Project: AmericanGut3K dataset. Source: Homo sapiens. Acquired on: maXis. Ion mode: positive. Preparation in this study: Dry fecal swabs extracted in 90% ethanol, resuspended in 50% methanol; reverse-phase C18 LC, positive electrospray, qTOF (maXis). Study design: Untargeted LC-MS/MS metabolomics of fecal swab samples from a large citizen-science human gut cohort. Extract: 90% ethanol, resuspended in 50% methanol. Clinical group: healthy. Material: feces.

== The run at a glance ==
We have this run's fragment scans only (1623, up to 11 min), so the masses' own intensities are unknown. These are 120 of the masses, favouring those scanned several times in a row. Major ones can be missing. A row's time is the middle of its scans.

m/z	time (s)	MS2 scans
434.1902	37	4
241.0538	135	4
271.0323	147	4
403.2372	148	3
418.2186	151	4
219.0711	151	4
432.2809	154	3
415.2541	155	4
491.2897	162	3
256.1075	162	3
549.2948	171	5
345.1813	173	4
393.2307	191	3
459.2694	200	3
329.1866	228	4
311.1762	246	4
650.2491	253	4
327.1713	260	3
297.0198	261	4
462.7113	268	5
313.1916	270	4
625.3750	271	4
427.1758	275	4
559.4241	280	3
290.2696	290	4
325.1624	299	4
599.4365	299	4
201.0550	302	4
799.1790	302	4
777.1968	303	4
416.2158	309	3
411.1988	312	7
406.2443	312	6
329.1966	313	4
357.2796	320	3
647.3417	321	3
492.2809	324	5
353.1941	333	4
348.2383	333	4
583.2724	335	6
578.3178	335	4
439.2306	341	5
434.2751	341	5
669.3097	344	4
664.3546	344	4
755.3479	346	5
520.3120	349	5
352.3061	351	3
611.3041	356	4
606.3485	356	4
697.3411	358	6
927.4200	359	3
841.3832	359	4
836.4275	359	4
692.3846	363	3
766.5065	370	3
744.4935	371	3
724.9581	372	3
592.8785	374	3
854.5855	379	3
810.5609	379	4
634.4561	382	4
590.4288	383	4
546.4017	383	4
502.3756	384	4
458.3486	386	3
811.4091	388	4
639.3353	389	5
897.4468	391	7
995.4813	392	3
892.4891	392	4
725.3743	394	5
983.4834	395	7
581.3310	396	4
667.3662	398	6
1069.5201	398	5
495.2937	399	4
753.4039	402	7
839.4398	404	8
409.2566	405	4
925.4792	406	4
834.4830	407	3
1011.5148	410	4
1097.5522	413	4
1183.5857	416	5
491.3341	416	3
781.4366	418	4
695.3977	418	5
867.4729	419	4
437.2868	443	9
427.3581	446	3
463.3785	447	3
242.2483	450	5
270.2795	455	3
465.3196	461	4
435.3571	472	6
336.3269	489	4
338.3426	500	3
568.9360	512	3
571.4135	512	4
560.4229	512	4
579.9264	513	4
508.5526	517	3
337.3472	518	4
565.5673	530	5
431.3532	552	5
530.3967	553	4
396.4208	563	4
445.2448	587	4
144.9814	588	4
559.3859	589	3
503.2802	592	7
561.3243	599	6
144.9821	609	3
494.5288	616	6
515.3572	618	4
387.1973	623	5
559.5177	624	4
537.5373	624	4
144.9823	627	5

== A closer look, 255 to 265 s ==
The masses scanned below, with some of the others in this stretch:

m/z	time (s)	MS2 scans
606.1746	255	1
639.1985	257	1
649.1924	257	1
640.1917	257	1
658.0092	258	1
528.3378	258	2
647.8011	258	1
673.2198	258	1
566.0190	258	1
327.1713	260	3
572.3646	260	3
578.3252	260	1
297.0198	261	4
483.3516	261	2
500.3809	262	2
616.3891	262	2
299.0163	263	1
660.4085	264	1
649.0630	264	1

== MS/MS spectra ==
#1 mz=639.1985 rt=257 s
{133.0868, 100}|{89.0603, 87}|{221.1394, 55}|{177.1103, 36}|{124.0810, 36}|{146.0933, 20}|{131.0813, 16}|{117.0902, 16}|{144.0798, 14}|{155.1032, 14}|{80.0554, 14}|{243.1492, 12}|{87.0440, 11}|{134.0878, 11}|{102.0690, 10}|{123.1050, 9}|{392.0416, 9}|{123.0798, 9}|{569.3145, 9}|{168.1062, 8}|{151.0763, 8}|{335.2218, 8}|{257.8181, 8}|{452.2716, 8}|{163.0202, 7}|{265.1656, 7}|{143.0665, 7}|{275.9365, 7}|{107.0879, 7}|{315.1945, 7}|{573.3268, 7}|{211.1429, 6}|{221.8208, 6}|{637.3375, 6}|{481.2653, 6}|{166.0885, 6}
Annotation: Small ions: 144.0798 C10H10N+, 89.0603 C4H9O2+, 87.0440 C4H7O2+. Formula: undetermined. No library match.

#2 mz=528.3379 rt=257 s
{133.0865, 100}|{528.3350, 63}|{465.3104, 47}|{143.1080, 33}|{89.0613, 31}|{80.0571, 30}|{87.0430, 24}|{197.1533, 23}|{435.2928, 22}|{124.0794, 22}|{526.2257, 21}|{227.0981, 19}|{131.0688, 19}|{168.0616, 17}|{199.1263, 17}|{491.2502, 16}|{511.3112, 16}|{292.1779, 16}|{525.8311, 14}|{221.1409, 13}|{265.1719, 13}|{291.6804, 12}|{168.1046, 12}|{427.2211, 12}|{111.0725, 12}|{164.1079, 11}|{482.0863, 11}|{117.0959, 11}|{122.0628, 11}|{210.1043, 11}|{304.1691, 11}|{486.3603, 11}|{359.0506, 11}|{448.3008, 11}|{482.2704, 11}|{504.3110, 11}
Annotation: Best ion formula, uncertain: C24H50NO11+.

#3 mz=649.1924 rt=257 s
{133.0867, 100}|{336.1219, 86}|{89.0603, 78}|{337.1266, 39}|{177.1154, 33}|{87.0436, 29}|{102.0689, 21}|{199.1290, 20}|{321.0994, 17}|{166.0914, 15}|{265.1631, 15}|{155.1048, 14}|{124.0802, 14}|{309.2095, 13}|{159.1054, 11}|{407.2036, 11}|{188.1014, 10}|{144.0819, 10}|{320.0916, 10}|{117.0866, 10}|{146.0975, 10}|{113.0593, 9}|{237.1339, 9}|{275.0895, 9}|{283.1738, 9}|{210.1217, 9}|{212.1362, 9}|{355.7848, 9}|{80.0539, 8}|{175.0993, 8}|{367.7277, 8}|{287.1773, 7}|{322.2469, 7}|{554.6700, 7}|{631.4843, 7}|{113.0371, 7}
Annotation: Small ions: 89.0603 C4H9O2+, 87.0436 C4H7O2+. Formula: undetermined. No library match.

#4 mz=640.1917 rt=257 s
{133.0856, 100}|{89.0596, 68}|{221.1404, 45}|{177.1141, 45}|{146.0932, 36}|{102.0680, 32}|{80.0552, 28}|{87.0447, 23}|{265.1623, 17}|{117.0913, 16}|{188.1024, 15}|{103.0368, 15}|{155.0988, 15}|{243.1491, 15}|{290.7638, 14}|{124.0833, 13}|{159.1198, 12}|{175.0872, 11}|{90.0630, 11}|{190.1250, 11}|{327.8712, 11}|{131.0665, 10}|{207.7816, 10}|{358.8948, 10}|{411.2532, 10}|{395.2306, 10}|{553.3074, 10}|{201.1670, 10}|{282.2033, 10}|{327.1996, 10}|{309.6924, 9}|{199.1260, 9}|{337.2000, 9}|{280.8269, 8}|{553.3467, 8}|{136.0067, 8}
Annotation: Small ions: 117.0913 C6H13O2+, 89.0596 C4H9O2+, 87.0447 C4H7O2+. Formula: undetermined. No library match.

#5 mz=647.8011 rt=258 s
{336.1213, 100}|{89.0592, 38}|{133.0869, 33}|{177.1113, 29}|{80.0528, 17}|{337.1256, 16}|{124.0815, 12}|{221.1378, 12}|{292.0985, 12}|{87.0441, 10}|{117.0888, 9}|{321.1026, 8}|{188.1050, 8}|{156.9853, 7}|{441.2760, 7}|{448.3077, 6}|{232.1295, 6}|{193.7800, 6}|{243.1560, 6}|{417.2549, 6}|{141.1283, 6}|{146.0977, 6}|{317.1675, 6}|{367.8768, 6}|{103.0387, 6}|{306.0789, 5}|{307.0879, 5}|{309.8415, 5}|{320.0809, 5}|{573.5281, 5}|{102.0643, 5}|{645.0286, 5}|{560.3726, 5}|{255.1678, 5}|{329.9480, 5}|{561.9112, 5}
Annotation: Small ions: 103.0387 C4H7O3+, 89.0592 C4H9O2+, 87.0441 C4H7O2+. Formula: undetermined. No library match.

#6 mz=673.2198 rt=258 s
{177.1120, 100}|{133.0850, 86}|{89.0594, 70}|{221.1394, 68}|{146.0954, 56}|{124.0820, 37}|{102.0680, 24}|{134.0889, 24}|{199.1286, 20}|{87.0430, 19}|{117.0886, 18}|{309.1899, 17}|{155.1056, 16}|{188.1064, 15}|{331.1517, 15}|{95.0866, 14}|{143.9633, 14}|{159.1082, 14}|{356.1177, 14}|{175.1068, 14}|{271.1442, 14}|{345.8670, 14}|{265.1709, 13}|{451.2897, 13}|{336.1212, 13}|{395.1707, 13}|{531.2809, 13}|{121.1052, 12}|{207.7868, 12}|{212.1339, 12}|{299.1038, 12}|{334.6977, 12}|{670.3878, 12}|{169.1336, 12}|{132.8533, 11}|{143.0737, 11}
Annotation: Small ions: 169.1336 C9H17N2O+, 146.0954 C10H12N+, 89.0594 C4H9O2+, 87.0430 C4H7O2+. Formula: undetermined. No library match.

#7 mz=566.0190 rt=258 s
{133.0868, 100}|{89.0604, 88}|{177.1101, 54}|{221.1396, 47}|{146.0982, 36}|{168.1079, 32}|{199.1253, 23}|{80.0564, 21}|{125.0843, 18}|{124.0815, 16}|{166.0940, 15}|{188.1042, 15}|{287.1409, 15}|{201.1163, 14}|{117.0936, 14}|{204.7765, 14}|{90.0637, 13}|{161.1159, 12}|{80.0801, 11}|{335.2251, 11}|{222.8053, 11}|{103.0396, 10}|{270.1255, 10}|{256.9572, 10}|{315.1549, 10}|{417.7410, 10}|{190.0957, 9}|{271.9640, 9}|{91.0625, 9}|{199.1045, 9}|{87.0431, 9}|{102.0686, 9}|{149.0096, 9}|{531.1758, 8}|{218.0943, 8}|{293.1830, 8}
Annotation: Small ions: 103.0396 C4H7O3+, 89.0604 C4H9O2+, 87.0431 C4H7O2+. Formula: undetermined. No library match.

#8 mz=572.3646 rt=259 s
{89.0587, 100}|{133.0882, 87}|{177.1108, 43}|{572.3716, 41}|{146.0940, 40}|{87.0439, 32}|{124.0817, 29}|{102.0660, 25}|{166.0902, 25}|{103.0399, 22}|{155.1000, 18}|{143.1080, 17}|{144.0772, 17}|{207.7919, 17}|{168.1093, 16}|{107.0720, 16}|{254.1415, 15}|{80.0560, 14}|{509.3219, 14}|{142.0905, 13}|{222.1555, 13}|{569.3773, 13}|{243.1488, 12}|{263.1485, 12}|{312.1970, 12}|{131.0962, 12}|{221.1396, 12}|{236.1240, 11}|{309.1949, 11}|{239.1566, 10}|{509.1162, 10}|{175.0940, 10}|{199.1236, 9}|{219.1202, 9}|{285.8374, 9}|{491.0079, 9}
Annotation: Best ion formula, uncertain: C26H54NO12+. Confidence 0.58.
Assigned peaks:
  87.0439 C4H7O2+
  89.0587 C4H9O2+
  107.0720 C7H9N+•
  263.1485 C12H23O6+
  312.1970 C20H26NO2+

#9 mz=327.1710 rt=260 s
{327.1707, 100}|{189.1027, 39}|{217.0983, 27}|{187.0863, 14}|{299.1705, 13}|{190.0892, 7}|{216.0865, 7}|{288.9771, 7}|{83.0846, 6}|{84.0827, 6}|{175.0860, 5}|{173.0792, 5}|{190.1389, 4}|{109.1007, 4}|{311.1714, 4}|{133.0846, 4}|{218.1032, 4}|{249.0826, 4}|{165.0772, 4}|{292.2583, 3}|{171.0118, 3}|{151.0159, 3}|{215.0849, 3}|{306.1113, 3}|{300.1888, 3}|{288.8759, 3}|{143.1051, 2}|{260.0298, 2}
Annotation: Best ion formula, uncertain: C19H23N2O3+.

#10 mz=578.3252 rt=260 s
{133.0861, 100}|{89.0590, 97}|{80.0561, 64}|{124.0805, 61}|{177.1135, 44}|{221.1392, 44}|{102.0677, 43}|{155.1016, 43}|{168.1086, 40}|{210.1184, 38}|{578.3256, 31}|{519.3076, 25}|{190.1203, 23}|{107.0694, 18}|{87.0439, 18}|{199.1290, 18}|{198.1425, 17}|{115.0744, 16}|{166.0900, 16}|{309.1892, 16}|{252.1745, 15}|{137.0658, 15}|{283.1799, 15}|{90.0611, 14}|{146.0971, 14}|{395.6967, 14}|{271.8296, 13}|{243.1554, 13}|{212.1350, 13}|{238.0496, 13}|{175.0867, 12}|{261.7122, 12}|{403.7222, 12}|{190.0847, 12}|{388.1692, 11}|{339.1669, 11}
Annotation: Small ions: 146.0971 C10H12N+, 107.0694 C4H11O3+, 89.0590 C4H9O2+, 87.0439 C4H7O2+. Formula: undetermined. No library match.

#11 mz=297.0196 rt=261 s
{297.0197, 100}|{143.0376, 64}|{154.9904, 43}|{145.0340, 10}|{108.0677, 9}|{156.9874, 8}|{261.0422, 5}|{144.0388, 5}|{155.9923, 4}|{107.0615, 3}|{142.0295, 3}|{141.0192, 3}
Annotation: Tentatively N-(4-amino-2-chlorophenyl)-5-chloro-2-hydroxybenzamide, Nc1ccc(NC(=O)c2cc(Cl)ccc2O)c(Cl)c1 or a related isomer (C13H10Cl2N2O2, [M+H]+). Confidence 0.52. Class: Benzene and substituted derivatives.
Candidates for C13H10Cl2N2O2 [M+H]+, with the chance of each:
  N-(4-amino-2-chlorophenyl)-5-chloro-2-hydroxybenzamide, Nc1ccc(NC(=O)c2cc(Cl)ccc2O)c(Cl)c1: 0.37
  N-(4-amino-3-chlorophenyl)-5-chloro-2-hydroxybenzamide, Nc1ccc(NC(=O)c2cc(Cl)ccc2O)cc1Cl: 0.06
  N-(4-amino-2-chlorophenyl)-4-chloro-2-hydroxybenzamide, Nc1ccc(NC(=O)c2ccc(Cl)cc2O)c(Cl)c1: 0.06
  not listed: 0.51
Assigned peaks:
  108.0677 C6H8N2+•
  143.0376 C6H8ClN2+ (C7H3ClO2 lost)
  261.0422 C13H10ClN2O2+ (HCl lost)
  297.0197 C13H11Cl2N2O2+ precursor

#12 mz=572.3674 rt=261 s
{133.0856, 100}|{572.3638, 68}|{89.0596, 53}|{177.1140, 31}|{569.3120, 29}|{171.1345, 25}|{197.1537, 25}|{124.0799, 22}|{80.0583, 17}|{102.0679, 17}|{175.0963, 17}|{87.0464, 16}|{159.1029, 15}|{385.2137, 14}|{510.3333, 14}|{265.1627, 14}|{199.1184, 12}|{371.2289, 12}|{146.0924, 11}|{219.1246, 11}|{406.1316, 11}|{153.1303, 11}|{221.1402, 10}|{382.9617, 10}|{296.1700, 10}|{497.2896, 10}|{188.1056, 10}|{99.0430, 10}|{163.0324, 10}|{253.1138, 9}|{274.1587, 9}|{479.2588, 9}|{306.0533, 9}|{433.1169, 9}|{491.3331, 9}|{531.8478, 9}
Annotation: Best ion formula, uncertain: C26H54NO12+. A better scan would help confirm this. Confidence 0.52.
Assigned peaks:
  89.0596 C4H9O2+
  99.0430 C5H7O2+
  159.1029 C11H13N+•
  175.0963 C8H15O4+
  188.1056 C12H14NO+
  197.1537 C12H21O2+
  219.1246 C13H17NO2+•
  265.1627 C12H25O6+
  274.1587 C20H20N+
  296.1700 C12H26NO7+
  371.2289 C16H35O9+
  572.3638 C26H54NO12+ precursor

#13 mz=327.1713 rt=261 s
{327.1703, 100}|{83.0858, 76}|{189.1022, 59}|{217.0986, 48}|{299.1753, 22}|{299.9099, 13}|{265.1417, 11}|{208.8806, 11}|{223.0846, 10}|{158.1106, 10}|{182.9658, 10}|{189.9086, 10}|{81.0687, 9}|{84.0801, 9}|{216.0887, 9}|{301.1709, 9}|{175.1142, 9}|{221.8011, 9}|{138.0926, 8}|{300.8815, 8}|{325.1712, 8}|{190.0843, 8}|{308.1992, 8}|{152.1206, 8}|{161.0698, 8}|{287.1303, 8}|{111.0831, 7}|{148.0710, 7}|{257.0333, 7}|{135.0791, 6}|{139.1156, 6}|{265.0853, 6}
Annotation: Ion C19H23N2O3+, likely [M+H]+ of C19H22N2O3; structure open.

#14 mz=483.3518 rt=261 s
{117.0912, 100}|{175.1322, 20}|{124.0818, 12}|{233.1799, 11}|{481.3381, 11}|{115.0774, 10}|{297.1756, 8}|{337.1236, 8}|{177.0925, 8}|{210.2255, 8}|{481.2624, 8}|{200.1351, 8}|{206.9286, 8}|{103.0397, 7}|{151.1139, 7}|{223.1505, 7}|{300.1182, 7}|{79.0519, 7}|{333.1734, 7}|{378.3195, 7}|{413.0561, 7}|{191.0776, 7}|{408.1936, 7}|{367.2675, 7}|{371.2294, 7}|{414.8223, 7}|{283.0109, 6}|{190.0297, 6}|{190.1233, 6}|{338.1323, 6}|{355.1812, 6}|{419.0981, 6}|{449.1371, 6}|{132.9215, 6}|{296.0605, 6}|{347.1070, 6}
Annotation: Likely PPG (8), CC(O)COC(C)COC(C)COC(C)COC(C)COC(C)COC(C)COC(C)CO (C24H50O9, [M+H]+). Confidence 0.83. Class: Organooxygen compounds.
Candidates for C24H50O9 [M+H]+, with the chance of each:
  PPG (8), CC(O)COC(C)COC(C)COC(C)COC(C)COC(C)COC(C)COC(C)CO: 0.83
  CC(O)COC(C)COC(C)COC(C)COCC(C)OCC(C)OCC(C)OCC(C)O: 0.04
  not listed: 0.13
Assigned peaks:
  103.0397 C4H7O3+
  117.0912 C6H13O2+
  175.1322 C9H19O3+
  367.2675 C18H39O7+ (C6H12O2 lost)

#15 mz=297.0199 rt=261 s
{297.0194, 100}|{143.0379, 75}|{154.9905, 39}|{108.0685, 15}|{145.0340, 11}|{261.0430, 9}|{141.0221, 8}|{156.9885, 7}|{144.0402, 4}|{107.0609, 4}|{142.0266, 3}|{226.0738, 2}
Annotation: Best ion formula, uncertain: C16H12Cl2Na+. Another ion of the same compound would help confirm this. Much of the strong signal is not assigned to this ion.

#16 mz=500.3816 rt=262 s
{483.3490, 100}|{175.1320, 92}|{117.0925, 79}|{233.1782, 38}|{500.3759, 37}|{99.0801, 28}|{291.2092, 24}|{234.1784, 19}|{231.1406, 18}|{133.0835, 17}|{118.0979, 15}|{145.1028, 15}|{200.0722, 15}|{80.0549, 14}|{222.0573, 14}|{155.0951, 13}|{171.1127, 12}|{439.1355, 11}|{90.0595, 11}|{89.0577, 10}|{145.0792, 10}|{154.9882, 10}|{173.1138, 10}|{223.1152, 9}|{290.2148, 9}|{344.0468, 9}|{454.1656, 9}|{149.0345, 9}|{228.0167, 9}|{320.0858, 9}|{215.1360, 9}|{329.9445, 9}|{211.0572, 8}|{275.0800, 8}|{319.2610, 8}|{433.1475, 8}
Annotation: Appears at about the same time as scan 14, and together they fit one molecule, C24H50O9, as [M+H]+ there and [M+NH4]+ here. So this ion is probably C24H54NO9+.

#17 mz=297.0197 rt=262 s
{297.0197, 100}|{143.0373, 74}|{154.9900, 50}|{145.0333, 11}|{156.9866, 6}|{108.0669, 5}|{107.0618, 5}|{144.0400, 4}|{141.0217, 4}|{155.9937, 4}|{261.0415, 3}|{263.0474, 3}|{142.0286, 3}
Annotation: Tentatively N-(4-amino-2-chlorophenyl)-5-chloro-2-hydroxybenzamide, Nc1ccc(NC(=O)c2cc(Cl)ccc2O)c(Cl)c1 or a related isomer (C13H10Cl2N2O2, [M+H]+). Confidence 0.52. Class: Benzene and substituted derivatives.
Candidates for C13H10Cl2N2O2 [M+H]+, with the chance of each:
  N-(4-amino-2-chlorophenyl)-5-chloro-2-hydroxybenzamide, Nc1ccc(NC(=O)c2cc(Cl)ccc2O)c(Cl)c1: 0.37
  N-(4-amino-3-chlorophenyl)-5-chloro-2-hydroxybenzamide, Nc1ccc(NC(=O)c2cc(Cl)ccc2O)cc1Cl: 0.06
  N-(4-amino-2-chlorophenyl)-4-chloro-2-hydroxybenzamide, Nc1ccc(NC(=O)c2ccc(Cl)cc2O)c(Cl)c1: 0.06
  not listed: 0.51
Assigned peaks:
  141.0217 C6H6ClN2+ (C7H5ClO2 lost)
  143.0373 C6H8ClN2+ (C7H3ClO2 lost)
  154.9900 C7H4ClO2+ (C6H7ClN2 lost)
  261.0415 C13H10ClN2O2+ (HCl lost)
  297.0197 C13H11Cl2N2O2+ precursor

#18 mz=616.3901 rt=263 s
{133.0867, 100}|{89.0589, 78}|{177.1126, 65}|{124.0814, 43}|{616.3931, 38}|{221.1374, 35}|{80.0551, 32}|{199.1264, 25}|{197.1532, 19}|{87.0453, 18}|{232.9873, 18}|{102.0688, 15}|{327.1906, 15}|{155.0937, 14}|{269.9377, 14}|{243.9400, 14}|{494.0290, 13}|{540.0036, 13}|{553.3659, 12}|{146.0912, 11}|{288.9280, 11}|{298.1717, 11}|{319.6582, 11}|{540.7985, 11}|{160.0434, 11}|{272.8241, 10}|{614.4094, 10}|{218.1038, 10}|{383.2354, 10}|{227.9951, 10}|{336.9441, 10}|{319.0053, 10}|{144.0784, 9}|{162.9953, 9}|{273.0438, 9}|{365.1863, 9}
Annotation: Best ion formula, uncertain: C28H58NO13+. A better scan would help confirm this.

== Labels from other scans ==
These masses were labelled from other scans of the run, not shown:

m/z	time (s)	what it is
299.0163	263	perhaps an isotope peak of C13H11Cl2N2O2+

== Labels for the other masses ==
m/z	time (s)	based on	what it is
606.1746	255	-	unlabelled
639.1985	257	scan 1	unlabelled
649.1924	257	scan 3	unlabelled
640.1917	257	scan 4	unlabelled
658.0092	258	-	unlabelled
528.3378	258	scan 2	tentatively C24H50NO11+
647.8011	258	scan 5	unlabelled
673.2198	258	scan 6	unlabelled
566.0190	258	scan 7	unlabelled
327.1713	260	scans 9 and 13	probably C19H22N2O3 [M+H]+
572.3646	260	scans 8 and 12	tentatively C26H54NO12+
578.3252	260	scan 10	unlabelled
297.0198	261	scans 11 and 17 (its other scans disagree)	tentatively N-(4-amino-2-chlorophenyl)-5-chloro-2-hydroxybenzamide or an isomer, C13H10Cl2N2O2 [M+H]+
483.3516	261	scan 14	likely PPG (8), C24H50O9 [M+H]+, usually a lab contaminant
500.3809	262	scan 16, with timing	probably [M+NH4]+ of the molecule that gives 483.3516 (likely PPG (8)), usually a lab contaminant
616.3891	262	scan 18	tentatively C28H58NO13+
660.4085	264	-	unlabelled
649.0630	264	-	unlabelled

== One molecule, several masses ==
- At 261 s, 2 masses probably come from one molecule, likely PPG (8) (C24H50O9), usually a lab contaminant: 483.3516 [M+H]+ and 500.3809 [M+NH4]+.